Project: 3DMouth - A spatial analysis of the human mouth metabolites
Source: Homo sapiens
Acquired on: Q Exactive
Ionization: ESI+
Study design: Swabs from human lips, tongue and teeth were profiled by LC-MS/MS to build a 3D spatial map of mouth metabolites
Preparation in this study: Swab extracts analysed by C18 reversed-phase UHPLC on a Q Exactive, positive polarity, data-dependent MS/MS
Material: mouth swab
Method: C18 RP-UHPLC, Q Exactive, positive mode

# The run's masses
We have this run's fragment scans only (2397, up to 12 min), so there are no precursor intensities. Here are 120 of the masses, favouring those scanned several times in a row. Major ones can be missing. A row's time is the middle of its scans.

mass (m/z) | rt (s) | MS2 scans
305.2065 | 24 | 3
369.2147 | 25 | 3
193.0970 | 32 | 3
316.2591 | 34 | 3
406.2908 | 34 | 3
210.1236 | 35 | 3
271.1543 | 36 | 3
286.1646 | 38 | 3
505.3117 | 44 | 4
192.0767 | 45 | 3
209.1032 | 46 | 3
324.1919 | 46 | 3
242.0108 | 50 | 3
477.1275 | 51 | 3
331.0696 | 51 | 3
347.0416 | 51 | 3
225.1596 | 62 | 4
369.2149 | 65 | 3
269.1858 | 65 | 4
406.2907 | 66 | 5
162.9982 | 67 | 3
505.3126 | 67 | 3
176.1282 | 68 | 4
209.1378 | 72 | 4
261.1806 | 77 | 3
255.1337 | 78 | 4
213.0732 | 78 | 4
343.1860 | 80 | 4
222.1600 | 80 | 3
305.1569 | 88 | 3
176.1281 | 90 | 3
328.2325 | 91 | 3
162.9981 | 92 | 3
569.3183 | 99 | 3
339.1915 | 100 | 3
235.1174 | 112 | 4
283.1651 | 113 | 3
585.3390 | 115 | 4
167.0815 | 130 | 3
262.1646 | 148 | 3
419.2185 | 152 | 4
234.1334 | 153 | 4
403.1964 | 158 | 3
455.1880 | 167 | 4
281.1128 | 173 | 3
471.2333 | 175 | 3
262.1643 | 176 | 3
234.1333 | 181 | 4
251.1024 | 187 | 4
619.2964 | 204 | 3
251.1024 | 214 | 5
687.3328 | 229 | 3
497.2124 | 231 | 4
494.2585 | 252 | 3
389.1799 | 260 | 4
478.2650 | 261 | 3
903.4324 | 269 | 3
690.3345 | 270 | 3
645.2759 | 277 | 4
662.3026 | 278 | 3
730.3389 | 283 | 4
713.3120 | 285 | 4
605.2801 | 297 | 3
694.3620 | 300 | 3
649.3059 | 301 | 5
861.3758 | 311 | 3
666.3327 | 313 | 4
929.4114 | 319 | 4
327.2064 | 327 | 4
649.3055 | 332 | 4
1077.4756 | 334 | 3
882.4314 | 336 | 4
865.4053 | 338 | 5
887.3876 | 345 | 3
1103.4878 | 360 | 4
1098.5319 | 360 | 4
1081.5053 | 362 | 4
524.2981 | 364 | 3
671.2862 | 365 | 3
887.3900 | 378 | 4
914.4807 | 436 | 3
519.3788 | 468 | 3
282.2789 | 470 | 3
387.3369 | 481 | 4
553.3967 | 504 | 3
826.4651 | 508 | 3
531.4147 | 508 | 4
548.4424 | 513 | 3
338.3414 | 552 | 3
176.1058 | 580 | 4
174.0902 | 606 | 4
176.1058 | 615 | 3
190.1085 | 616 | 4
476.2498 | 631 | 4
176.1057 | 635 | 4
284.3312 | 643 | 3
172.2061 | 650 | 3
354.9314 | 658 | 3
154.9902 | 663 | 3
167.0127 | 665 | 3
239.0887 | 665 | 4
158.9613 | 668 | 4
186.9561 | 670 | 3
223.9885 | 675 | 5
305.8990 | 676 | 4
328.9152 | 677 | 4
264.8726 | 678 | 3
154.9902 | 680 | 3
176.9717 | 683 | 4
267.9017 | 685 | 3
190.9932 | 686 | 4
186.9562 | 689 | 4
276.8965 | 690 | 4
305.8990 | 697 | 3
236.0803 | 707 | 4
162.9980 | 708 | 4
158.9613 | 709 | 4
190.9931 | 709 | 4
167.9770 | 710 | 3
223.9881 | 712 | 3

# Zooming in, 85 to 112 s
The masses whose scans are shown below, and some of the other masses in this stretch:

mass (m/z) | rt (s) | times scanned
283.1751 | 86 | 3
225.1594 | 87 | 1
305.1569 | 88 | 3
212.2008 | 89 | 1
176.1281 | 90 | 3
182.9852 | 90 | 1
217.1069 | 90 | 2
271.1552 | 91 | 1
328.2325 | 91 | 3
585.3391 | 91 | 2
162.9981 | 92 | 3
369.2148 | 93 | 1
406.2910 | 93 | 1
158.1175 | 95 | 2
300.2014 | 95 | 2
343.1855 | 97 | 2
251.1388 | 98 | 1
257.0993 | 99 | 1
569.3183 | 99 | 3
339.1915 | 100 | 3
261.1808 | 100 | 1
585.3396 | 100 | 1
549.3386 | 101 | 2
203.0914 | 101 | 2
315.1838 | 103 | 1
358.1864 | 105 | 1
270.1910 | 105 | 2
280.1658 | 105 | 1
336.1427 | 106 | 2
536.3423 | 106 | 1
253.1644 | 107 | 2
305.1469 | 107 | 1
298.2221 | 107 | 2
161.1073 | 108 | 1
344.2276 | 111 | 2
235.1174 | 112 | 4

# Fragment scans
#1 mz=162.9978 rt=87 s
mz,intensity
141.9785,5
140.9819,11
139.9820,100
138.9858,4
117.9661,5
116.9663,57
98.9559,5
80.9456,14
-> Reads as inorganic or metal-containing ion.

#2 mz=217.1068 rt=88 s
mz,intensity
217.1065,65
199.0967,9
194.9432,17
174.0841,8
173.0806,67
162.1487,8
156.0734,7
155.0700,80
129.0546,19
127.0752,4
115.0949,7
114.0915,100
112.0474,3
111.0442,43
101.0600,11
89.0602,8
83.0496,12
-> Best ion formula, uncertain: C10H17O5+. Class: Carboxylic acids and derivatives.
Assigned peaks: 83.0496 = C5H7O+ (C5H10O4 lost) | 89.0602 = C4H9O2+ (C6H8O3 lost) | 101.0600 = C5H9O2+ (C5H8O3 lost) | 111.0442 = C6H7O2+ (C4H10O3 lost) | 127.0752 = C7H11O2+ (C3H6O3 lost) | 129.0546 = C6H9O3+ (C4H8O2 lost) | 173.0806 = C8H13O4+ (C2H4O lost) | 199.0967 = C10H15O4+ (H2O lost) | 217.1065 = precursor

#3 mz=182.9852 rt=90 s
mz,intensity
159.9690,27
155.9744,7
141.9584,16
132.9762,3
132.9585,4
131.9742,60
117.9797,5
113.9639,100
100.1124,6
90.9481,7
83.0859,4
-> Reads as inorganic or metal-containing ion.

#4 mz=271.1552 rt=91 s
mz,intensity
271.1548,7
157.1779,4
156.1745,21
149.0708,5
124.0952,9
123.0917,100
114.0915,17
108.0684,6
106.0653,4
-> C15H19N4O+; most likely C15H18N4O as [M+H]+. No structure assigned.
Assigned peaks: 106.0653 = C7H8N+ (C8H11N3O lost) | 114.0915 = C6H12NO+ (C9H7N3 lost) | 123.0917 = C7H11N2+ (C8H8N2O lost) | 149.0708 = C8H9N2O+ (C7H10N2 lost) | 271.1548 = precursor
Possible structures for C15H18N4O [M+H]+ (probability): 1,3-bis(5-amino-2-methylphenyl)urea, Cc1ccc(N)cc1NC(=O)Nc1cc(N)ccc1C (45%) | 1,3-bis(3-amino-4-methylphenyl)urea, Cc1ccc(NC(=O)Nc2ccc(C)c(N)c2)cc1N (5%) | 1,3-bis(3-amino-2-methylphenyl)urea, Cc1c(N)cccc1NC(=O)Nc1cccc(N)c1C (3%) | none of these (47%)

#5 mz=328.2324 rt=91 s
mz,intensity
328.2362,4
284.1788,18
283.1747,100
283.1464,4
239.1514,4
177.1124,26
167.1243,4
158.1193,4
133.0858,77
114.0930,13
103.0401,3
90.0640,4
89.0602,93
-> [M+NH4]+ of C14H30O7; best candidate, uncertain: CCOCCOCCOCCOCCOCCOCCO. Class: Organooxygen compounds.
Assigned peaks: 89.0602 = C4H9O2+ | 133.0858 = C6H13O3+ | 158.1193 = C8H16NO2+ | 177.1124 = C8H17O4+ | 283.1747 = C12H27O7+ (C2H7N lost) | 328.2362 = precursor
Possible structures for C14H30O7 [M+NH4]+ (probability): CCOCCOCCOCCOCCOCCOCCO (62%) | none of these (38%)

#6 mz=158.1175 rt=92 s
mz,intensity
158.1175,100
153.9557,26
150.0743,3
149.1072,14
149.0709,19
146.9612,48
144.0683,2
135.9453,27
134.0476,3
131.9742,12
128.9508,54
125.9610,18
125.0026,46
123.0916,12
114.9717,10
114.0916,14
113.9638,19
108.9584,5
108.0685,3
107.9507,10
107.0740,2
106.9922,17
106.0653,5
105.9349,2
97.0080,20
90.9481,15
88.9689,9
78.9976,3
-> Best ion formula, uncertain: C8H16NO2+. The call may need more than this one scan. Much of the strong signal is not assigned to this ion.

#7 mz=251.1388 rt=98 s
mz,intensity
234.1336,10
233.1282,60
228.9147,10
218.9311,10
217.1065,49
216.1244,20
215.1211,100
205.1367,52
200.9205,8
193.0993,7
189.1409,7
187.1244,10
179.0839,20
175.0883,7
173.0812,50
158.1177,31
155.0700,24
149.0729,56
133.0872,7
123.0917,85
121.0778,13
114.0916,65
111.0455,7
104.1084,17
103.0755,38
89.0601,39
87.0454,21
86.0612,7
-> C13H19N2O3+; most likely C13H18N2O3 as [M+H]+. No structure assigned.

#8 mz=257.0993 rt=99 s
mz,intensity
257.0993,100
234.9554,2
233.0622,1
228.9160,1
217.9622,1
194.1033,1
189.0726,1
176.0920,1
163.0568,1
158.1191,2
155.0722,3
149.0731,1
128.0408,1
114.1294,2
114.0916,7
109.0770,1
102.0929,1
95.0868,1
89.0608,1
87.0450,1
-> Ion formula C10H18NaO6+; adduct and structure open. This ion alone may not settle the call.

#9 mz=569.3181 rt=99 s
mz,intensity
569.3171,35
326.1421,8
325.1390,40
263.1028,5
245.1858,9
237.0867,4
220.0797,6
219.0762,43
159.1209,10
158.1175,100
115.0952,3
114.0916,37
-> Best ion formula, uncertain: C27H45N4O9+.
Assigned peaks: 114.0916 = C6H12NO+ | 158.1175 = C8H16NO2+ | 219.0762 = C11H11N2O3+ | 237.0867 = C11H13N2O4+ | 245.1858 = C12H25N2O3+ | 263.1028 = C13H15N2O4+ | 569.3171 = precursor

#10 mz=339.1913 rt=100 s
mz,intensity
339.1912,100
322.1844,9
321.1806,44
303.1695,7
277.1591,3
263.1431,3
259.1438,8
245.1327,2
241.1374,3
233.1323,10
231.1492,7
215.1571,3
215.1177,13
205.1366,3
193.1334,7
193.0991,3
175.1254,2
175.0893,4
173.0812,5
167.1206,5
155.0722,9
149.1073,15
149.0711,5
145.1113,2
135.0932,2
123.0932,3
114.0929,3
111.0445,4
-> C17H27N2O5+; most likely C17H26N2O5 as [M+H]+. No structure assigned. A better scan would help confirm this.
Assigned peaks: 111.0445 = C6H7O2+ | 114.0929 = C6H12NO+ | 123.0932 = C7H11N2+ | 135.0932 = C8H11N2+ | 149.0711 = C8H9N2O+ (C9H18O4 lost) | 149.1073 = C9H13N2+ (C8H14O5 lost) | 173.0812 = C8H13O4+ (C9H14N2O lost) | 193.0991 = C10H13N2O2+ (C7H14O3 lost) | 193.1334 = C11H17N2O+ (C6H10O4 lost) | 231.1492 = C14H19N2O+ (C3H8O4 lost) | 259.1438 = C15H19N2O2+ | 303.1695 = C17H23N2O3+ (2 H2O lost) | 321.1806 = C17H25N2O4+ (H2O lost) | 339.1912 = precursor

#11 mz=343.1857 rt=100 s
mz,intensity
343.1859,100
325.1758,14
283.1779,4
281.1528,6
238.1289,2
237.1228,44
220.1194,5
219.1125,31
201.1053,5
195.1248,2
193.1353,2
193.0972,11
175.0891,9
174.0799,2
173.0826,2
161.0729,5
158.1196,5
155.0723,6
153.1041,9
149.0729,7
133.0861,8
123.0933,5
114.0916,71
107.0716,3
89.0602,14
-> Best ion formula, uncertain: C16H27N2O6+.
Assigned peaks: 89.0602 = C4H9O2+ | 114.0916 = C6H12NO+ | 123.0933 = C7H11N2+ | 133.0861 = C6H13O3+ | 193.0972 = C10H13N2O2+ (C6H14O4 lost) | 220.1194 = C9H18NO5+ (C7H9NO lost) | 237.1228 = C12H17N2O3+ (C4H10O3 lost) | 325.1758 = C16H25N2O5+ (H2O lost) | 343.1859 = precursor

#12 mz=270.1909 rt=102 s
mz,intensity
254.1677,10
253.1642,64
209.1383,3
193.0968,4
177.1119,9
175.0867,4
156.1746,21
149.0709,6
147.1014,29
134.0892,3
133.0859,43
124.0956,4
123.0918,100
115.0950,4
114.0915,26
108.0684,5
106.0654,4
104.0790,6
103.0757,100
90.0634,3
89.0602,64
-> Ion formula C11H28NO6+; adduct and structure open. Class: Organooxygen compounds.
Assigned peaks: 89.0602 = C4H9O2+ | 103.0757 = C5H11O2+ | 133.0859 = C6H13O3+ | 147.1014 = C7H15O3+ | 156.1746 = C10H22N+ | 177.1119 = C8H17O4+ | 253.1642 = C11H25O6+ (NH3 lost)

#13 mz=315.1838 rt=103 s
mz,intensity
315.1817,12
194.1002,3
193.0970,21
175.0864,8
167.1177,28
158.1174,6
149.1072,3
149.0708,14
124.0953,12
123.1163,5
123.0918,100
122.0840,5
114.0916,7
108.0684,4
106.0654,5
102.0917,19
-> Small ions: 123.0918 C7H11N2+, 106.0654 C7H8N+.

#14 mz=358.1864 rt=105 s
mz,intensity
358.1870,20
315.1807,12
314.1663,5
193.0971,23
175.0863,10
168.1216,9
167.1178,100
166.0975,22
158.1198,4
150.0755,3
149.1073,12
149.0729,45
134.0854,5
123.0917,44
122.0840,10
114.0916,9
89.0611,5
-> C18H24N5O3+; most likely C18H23N5O3 as [M+H]+. No structure assigned.
Assigned peaks: 114.0916 = C6H12NO+ | 123.0917 = C7H11N2+ | 149.1073 = C9H13N2+ | 166.0975 = C8H12N3O+ (C10H12N2O2 lost) | 167.1178 = C9H15N2O+ (C9H9N3O2 lost) | 175.0863 = C10H11N2O+ (C8H13N3O2 lost) | 193.0971 = C10H13N2O2+ (C8H11N3O lost) | 315.1807 = C17H23N4O2+ (HNCO lost) | 358.1870 = precursor

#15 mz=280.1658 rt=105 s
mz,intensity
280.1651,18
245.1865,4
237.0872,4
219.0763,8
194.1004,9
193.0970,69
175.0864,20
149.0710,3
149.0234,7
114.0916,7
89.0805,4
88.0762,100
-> Best ion formula, uncertain: C14H22N3O3+.
Assigned peaks: 88.0762 = C4H10NO+ (C10H12N2O2 lost) | 114.0916 = C6H12NO+ (C8H10N2O2 lost) | 149.0234 = C8H5O3+ (C6H17N3 lost) | 175.0864 = C10H11N2O+ (C4H11NO2 lost) | 193.0970 = C10H13N2O2+ (C4H9NO lost) | 280.1651 = precursor

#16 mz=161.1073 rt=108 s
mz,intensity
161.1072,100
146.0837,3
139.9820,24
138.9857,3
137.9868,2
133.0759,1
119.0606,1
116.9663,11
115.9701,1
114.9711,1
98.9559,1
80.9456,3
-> Best ion formula, uncertain: C10H13N2+. The call may need more than this one scan.

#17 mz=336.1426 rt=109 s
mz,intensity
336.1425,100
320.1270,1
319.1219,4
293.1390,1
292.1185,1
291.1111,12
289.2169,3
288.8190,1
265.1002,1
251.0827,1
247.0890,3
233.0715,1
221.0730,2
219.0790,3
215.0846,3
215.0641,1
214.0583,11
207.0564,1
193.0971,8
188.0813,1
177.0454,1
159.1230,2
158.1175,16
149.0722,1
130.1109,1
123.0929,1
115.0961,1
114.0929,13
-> Probably not a sample metabolite as such: calcium adduct ion, CaC17H28O2S+.

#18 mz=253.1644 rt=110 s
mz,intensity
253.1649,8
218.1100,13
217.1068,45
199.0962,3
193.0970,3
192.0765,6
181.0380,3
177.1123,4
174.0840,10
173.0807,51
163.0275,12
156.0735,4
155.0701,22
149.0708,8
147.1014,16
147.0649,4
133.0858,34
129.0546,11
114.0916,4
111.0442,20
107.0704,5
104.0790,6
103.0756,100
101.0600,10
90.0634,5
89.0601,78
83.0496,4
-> Tentatively 2,5,8,11,14-Pentaoxahexadecan-16-ol, COCCOCCOCCOCCOCCO or a related isomer (C11H24O6, [M+H]+). Class: Organooxygen compounds.
Assigned peaks: 89.0601 = C4H9O2+ (C7H16O4 lost) | 101.0600 = C5H9O2+ | 103.0756 = C5H11O2+ (C6H14O4 lost) | 107.0704 = C4H11O3+ (C7H14O3 lost) | 111.0442 = C6H7O2+ | 129.0546 = C6H9O3+ | 133.0858 = C6H13O3+ (C5H12O3 lost) | 147.1014 = C7H15O3+ (C4H10O3 lost) | 173.0807 = C8H13O4+ | 253.1649 = precursor
Possible structures for C11H24O6 [M+H]+ (probability): 2,5,8,11,14-Pentaoxahexadecan-16-ol, COCCOCCOCCOCCOCCO (27%) | none of these (73%)

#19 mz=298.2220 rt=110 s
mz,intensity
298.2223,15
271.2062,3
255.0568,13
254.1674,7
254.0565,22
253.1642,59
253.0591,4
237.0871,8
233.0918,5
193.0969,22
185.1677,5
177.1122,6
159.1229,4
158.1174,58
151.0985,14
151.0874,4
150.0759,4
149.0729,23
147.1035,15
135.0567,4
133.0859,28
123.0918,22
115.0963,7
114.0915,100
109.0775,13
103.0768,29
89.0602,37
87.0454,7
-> Best ion formula, uncertain: C13H32NO6+. A better scan would help confirm this.
Assigned peaks: 87.0454 = C4H7O2+ | 89.0602 = C4H9O2+ | 103.0768 = C5H11O2+ | 133.0859 = C6H13O3+ | 158.1174 = C8H16NO2+ | 253.1642 = C11H25O6+ (C2H7N lost) | 298.2223 = precursor

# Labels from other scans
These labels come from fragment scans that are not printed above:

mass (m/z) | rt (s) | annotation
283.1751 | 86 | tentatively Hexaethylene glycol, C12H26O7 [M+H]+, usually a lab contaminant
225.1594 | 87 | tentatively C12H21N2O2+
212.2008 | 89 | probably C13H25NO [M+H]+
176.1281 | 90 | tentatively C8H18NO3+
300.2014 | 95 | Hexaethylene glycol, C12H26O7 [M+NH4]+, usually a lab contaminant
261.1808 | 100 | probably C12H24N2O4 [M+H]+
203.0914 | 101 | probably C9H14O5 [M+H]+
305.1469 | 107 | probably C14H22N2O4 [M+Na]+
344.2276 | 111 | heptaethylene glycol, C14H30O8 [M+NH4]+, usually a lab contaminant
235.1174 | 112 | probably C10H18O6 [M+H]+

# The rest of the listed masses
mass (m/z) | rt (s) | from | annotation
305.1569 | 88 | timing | probably [M+Na]+ of the molecule that gives 283.1751 (tentatively Hexaethylene glycol), usually a lab contaminant
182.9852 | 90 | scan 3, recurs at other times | probably an inorganic or metal-containing ion (perhaps background, or a peak's tail)
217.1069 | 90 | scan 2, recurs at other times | tentatively C10H17O5+ (perhaps background, or a peak's tail)
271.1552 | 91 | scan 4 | probably C15H18N4O [M+H]+
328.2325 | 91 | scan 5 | tentatively CCOCCOCCOCCOCCOCCOCCO, C14H30O7 [M+NH4]+, usually a lab contaminant
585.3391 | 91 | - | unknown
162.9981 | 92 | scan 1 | probably an inorganic or metal-containing ion
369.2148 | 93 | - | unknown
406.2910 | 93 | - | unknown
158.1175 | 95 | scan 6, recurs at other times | tentatively C8H16NO2+ (the spectrum may be mixed) (perhaps background, or a peak's tail)
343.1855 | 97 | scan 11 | tentatively C16H27N2O6+
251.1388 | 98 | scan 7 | probably C13H18N2O3 [M+H]+
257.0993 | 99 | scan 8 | probably C10H18NaO6+
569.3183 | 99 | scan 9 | tentatively C27H45N4O9+
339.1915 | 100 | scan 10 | probably C17H26N2O5 [M+H]+
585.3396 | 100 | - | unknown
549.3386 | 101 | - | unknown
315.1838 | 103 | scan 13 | unknown
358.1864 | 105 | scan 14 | probably C18H23N5O3 [M+H]+
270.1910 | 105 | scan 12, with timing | probably [M+NH4]+ of the molecule that gives 253.1644 (tentatively 2,5,8,11,14-Pentaoxahexadecan-16-ol or an isomer), usually a lab contaminant
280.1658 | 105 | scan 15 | tentatively C14H22N3O3+
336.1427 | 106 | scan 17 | probably a calcium adduct ion
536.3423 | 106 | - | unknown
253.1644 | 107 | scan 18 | tentatively 2,5,8,11,14-Pentaoxahexadecan-16-ol or an isomer, C11H24O6 [M+H]+, usually a lab contaminant
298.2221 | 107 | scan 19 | tentatively C13H32NO6+
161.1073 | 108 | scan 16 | tentatively C10H13N2+

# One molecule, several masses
- At 86 s, 2 masses probably come from one molecule, tentatively Hexaethylene glycol (C12H26O7), usually a lab contaminant: 283.1751 [M+H]+ and 305.1569 [M+Na]+.
- At 107 s, 2 masses probably come from one molecule, tentatively 2,5,8,11,14-Pentaoxahexadecan-16-ol or an isomer (C11H24O6), usually a lab contaminant: 253.1644 [M+H]+ and 270.1910 [M+NH4]+.